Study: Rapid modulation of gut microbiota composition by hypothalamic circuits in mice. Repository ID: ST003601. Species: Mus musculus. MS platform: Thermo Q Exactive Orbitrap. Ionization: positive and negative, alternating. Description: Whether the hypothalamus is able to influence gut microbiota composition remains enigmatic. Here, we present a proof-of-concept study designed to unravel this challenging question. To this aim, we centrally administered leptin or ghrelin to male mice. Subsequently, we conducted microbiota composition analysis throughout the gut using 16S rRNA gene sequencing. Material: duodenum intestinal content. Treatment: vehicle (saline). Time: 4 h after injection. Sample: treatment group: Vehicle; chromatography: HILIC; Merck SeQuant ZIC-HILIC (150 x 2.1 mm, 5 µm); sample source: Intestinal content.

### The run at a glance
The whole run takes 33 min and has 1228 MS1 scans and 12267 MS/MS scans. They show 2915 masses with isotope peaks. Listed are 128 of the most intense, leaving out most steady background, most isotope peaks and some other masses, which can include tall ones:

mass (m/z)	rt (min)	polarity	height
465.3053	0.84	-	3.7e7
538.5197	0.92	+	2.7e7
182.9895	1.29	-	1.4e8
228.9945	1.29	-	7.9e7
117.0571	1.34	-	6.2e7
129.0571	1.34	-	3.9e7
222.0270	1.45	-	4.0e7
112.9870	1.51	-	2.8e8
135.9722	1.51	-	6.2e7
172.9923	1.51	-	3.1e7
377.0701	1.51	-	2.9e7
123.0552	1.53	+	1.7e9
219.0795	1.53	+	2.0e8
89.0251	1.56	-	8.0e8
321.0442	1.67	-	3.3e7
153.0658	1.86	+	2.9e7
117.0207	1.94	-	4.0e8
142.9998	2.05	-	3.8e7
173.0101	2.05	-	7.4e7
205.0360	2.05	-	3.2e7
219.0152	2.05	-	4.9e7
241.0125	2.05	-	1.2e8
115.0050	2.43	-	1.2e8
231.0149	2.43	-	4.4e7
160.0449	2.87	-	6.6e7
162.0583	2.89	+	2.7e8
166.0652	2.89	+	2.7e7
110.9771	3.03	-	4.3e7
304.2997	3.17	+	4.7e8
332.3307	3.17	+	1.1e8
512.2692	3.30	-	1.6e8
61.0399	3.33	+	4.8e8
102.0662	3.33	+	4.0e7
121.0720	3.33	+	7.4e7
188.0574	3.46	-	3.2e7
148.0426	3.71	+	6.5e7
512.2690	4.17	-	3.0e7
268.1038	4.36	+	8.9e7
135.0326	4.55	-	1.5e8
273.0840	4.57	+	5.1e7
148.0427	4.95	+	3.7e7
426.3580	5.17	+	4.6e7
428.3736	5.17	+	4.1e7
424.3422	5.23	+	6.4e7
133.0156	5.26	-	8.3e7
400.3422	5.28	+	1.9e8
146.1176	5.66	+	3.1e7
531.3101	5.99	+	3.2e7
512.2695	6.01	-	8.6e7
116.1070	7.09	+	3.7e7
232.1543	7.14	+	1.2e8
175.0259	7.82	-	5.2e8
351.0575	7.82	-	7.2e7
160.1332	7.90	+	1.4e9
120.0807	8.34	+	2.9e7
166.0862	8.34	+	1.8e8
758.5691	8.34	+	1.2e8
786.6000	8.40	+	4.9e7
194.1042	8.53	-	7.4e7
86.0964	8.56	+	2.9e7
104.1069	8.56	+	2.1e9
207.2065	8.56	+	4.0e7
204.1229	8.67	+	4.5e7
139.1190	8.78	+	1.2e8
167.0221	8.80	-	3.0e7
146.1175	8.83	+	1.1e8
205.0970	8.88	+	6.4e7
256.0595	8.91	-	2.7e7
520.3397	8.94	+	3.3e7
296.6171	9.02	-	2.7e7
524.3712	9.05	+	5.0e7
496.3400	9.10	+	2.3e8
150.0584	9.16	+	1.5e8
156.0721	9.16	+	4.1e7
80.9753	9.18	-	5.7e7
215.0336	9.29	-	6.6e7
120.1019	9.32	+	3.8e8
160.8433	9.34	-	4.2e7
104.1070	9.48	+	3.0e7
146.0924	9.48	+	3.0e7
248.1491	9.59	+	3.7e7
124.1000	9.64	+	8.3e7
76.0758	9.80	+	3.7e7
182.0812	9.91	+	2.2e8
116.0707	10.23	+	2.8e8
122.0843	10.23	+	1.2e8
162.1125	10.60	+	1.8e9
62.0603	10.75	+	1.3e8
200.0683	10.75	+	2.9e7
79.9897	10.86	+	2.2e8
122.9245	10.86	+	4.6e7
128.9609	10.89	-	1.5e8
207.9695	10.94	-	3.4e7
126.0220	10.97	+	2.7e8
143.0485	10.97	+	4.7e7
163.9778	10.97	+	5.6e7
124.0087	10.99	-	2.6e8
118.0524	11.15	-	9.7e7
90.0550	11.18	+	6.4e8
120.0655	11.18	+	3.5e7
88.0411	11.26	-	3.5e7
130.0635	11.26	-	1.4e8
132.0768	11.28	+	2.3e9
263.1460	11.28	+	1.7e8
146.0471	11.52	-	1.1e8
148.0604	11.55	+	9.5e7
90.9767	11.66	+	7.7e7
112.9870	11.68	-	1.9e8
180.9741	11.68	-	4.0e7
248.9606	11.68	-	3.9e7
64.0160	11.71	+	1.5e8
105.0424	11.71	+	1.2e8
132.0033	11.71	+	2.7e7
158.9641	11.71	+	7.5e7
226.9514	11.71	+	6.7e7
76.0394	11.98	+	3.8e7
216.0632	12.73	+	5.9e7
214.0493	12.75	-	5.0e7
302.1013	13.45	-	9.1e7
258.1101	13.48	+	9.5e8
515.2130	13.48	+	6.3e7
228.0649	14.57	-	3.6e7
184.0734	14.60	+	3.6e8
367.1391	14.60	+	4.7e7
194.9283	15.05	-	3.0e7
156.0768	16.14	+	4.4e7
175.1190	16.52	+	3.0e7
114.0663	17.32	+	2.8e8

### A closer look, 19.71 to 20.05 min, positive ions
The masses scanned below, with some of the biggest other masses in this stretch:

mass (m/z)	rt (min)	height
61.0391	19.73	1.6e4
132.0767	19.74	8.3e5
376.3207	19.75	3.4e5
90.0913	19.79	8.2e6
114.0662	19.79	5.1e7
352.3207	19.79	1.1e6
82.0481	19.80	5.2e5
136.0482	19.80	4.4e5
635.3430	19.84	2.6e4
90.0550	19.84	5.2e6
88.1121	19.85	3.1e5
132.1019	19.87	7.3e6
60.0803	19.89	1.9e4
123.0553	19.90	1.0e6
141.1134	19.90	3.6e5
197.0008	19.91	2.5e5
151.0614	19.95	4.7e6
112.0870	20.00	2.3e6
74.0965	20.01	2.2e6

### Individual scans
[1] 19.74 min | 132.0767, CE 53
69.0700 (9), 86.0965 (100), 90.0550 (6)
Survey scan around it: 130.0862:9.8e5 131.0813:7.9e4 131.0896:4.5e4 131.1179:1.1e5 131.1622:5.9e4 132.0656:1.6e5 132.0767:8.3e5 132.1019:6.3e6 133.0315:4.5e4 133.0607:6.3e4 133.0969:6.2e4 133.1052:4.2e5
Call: The ion is C4H10N3O2+. Some main peaks are unassigned, so the spectrum may be mixed. The spectrum may be mixed.

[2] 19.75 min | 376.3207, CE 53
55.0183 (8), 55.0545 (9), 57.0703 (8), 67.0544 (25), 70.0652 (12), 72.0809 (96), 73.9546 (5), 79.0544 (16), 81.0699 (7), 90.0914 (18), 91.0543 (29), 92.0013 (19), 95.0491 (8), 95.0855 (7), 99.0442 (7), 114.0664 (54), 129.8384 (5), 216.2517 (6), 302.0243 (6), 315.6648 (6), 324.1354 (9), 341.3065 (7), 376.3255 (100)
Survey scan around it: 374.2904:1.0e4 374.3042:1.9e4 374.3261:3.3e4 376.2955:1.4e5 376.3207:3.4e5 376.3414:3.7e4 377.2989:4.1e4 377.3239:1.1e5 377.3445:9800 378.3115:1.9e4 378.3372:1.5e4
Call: By mass alone: 114.0664 C4H8N3O+, 99.0442 C5H7O2+, 95.0855 C7H11+, 95.0491 C6H7O+, 91.0543 C7H7+, 90.0914 C4H12NO+, 81.0699 C6H9+, 79.0544 C6H7+, 72.0809 C4H10N+, 70.0652 C4H8N+, 67.0544 C5H7+, 57.0703 C4H9+, 55.0545 C4H7+, 55.0183 C3H3O+. Commonly read as 91.0543 (benzyl or tropylium), though other structures fit.

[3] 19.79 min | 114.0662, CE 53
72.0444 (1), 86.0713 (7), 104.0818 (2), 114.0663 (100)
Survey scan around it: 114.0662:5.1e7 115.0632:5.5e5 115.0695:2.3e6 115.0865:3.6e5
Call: Likely Creatinine, CN1CC(=O)NC1=N (C4H7N3O, [M+H]+). (p = 0.71).
Annotated peaks: 72.0444 C3H6NO+ (loss of CH2N2); 86.0713 C3H8N3+ (loss of CO); 114.0663 precursor
Possible structures (probability): Creatinine, CN1CC(=O)NC1=N as [M+H]+ (0.71); Creatine, CN(CC(=O)O)C(=N)N as [M+H-H2O]+ (0.05); something else (0.24)

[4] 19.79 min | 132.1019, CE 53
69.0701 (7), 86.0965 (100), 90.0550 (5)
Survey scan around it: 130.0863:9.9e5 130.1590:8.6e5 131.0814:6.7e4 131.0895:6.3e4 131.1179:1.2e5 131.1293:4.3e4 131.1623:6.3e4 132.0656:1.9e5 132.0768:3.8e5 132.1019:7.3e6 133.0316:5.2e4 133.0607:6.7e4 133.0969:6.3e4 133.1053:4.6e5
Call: [M+H]+ of C6H13NO2; a weak lead is Leucine, CC(C)CC(N)C(=O)O or something close to it. (p = 0.54). Class: Carboxylic acids and derivatives.
Annotated peaks: 69.0701 C5H9+ (loss of CH5NO2); 86.0965 C5H12N+ (loss of CH2O2); 90.0550 C3H8NO2+ (loss of C3H6)

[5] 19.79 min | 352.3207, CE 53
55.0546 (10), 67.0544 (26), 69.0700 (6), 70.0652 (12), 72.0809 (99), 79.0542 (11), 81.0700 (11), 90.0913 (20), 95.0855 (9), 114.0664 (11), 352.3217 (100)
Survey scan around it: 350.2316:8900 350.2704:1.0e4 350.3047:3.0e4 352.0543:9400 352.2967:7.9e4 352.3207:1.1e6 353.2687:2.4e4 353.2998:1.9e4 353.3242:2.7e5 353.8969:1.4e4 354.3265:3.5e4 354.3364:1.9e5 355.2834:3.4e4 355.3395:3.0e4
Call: [M+H]+ of C22H41NO2; a weak lead is 2-(dimethylamino)ethyl (9Z,12Z)-octadeca-9,12-dienoate, CCCCCC=CCC=CCCCCCCCC(=O)OCCN(C)C or something close to it. (p = 0.56).
Annotated peaks: 55.0546 C4H7+; 67.0544 C5H7+; 69.0700 C5H9+; 70.0652 C4H8N+; 72.0809 C4H10N+; 79.0542 C6H7+; 81.0700 C6H9+; 90.0913 C4H12NO+; 95.0855 C7H11+; 352.3217 precursor

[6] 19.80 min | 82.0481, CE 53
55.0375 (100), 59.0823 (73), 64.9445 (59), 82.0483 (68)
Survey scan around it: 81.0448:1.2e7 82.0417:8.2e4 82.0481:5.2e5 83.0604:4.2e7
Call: The ion is C4H5N2+. What was isolated is the M+1 isotope of that ion.

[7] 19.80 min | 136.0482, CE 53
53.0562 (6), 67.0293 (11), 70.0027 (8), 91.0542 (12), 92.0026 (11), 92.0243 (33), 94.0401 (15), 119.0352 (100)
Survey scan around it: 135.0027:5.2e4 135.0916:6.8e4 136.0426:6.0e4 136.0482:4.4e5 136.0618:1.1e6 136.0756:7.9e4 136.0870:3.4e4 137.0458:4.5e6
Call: The ion is C4H7N3NaO+. Another ion of the same compound would help confirm this. The spectrum may be mixed.

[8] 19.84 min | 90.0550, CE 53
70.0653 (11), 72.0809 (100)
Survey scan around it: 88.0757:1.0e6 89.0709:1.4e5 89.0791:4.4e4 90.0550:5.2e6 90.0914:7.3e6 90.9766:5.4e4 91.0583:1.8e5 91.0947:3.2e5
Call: The ion is C3H8NO2+. Some main peaks are unassigned, so the spectrum may be mixed. The spectrum may be mixed.

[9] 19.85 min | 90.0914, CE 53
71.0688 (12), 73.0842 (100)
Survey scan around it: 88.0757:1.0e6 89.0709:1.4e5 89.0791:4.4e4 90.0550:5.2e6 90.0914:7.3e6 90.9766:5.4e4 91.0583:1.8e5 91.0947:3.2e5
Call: Best ion formula, uncertain: C4H12NO+. Some main peaks are unassigned, so the spectrum may be mixed.

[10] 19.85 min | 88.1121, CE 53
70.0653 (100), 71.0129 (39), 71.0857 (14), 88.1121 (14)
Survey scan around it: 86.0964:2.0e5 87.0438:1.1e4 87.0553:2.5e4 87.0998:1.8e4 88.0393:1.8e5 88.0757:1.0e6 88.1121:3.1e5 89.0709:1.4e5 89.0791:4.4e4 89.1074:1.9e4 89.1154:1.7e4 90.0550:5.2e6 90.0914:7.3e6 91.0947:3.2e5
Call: The ion is C5H14N+. The spectrum may be mixed.

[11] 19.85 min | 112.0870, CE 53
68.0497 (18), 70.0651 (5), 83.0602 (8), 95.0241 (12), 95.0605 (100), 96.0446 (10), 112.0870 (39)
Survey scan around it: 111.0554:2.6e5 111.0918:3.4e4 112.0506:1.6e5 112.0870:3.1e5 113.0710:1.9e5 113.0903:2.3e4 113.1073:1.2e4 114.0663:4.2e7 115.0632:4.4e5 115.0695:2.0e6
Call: Likely Histamine, NCCc1c[nH]cn1 (C5H9N3, [M+H]+). (p = 0.80). Class: Organonitrogen compounds.
Annotated peaks: 68.0497 C4H6N+ (loss of CH4N2); 70.0651 C4H8N+ (loss of CH2N2); 83.0602 C4H7N2+ (loss of CH3N); 95.0605 C5H7N2+ (loss of NH3); 112.0870 precursor
Possible structures for C5H9N3 [M+H]+ (probability): Histamine, NCCc1c[nH]cn1 (0.80); something else (0.20)

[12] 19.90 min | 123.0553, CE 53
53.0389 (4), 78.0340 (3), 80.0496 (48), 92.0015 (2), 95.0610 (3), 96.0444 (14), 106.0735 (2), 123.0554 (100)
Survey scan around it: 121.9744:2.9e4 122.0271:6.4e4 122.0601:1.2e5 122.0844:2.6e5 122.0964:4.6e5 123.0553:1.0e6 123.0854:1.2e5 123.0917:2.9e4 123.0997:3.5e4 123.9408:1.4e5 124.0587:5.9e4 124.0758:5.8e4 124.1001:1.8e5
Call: [M+H]+ of C6H6N2O; best candidate, uncertain: Nicotinamide, NC(=O)c1cccnc1. (p = 0.63). Class: Pyridines and derivatives.
Annotated peaks: 53.0389 C4H5+ (loss of C2H2N2O); 78.0340 C5H4N+ (loss of CH3NO); 80.0496 C5H6N+ (loss of HNCO); 95.0610 C5H7N2+ (loss of CO); 96.0444 C5H6NO+ (loss of HCN); 123.0554 precursor
Possible structures for C6H6N2O [M+H]+ (probability): Nicotinamide, NC(=O)c1cccnc1 (0.63); something else (0.37)

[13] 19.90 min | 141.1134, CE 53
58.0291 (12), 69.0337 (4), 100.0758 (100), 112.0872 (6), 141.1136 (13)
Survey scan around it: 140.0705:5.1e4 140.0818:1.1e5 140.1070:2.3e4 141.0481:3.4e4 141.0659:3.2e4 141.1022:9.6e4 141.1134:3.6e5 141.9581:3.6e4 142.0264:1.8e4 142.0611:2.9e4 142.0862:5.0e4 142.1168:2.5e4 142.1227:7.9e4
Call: The ion is C6H13N4+.

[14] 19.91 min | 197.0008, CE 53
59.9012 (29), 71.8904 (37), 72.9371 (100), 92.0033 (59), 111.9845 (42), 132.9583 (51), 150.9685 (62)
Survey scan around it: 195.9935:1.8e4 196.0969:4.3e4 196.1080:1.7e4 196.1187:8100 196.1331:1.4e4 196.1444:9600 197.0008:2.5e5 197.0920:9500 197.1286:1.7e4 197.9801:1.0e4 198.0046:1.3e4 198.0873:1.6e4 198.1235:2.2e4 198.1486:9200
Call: Reads as inorganic or metal-containing ion. (p = 0.80)

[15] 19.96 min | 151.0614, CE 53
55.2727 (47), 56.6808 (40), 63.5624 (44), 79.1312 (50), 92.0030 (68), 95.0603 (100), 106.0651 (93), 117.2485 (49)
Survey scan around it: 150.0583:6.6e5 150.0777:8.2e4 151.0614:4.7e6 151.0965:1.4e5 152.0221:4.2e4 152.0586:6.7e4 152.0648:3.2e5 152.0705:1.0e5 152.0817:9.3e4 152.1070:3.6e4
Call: The ion is C6H7N4O+. This scan alone may not settle the call. Some main peaks are unassigned, so the spectrum may be mixed.

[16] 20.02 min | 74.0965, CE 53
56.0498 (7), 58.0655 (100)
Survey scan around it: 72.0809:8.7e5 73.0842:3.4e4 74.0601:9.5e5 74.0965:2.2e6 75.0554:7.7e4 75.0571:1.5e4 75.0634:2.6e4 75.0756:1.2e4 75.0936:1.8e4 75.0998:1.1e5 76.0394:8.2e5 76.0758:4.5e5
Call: Ion C4H12N+, likely [M+H]+ of C4H11N; structure open. (p = 0.79). Class: Organonitrogen compounds. This scan alone may not settle the call.
Annotated peaks: 58.0655 C3H8N+ (loss of CH4)
Possible structures (probability): N-methylpropylamine, CCCNC as [M+H]+ (0.12); Diethylamine, CCNCC as [M+H]+ (0.06); N-Butylamine, CCCCN as [M+H]+ (0.06); Tetramethylammonium, C[N+](C)(C)C as [M]+ (0.04); something else (0.72)

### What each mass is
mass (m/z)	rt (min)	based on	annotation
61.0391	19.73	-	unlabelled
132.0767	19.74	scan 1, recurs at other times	probably C4H10N3O2+ (the spectrum may be mixed) (perhaps background, or a peak's tail)
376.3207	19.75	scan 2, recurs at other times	unlabelled (perhaps background, or a peak's tail)
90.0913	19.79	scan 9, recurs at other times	tentatively C4H12NO+ (the spectrum may be mixed) (perhaps background, or a peak's tail)
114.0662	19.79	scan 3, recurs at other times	likely Creatinine, C4H7N3O [M+H]+ (perhaps background, or a peak's tail)
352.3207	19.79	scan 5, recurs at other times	tentatively 2-(dimethylamino)ethyl (9Z,12Z)-octadeca-9,12-dienoate or an isomer, C22H41NO2 [M+H]+ (perhaps background, or a peak's tail)
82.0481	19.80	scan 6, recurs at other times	perhaps an isotope peak of C4H5N2+ (perhaps background, or a peak's tail)
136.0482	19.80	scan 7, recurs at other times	probably C4H7N3NaO+ (the spectrum may be mixed) (perhaps background, or a peak's tail)
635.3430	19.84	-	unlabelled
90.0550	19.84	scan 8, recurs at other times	probably C3H8NO2+ (the spectrum may be mixed) (perhaps background, or a peak's tail)
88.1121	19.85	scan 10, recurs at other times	probably C5H14N+ (the spectrum may be mixed) (perhaps background, or a peak's tail)
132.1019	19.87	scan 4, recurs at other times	tentatively Leucine or an isomer, C6H13NO2 [M+H]+ (perhaps background, or a peak's tail)
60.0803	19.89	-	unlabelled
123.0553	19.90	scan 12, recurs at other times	tentatively Nicotinamide, C6H6N2O [M+H]+ (perhaps background, or a peak's tail)
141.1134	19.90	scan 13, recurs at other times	probably C6H13N4+ (perhaps background, or a peak's tail)
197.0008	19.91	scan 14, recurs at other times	probably an inorganic or metal-containing ion (perhaps background, or a peak's tail)
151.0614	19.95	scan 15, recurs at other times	probably C6H7N4O+ (the spectrum may be mixed) (perhaps background, or a peak's tail)
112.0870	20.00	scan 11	likely Histamine, C5H9N3 [M+H]+
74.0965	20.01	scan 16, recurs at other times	probably C4H11N [M+H]+ (perhaps background, or a peak's tail)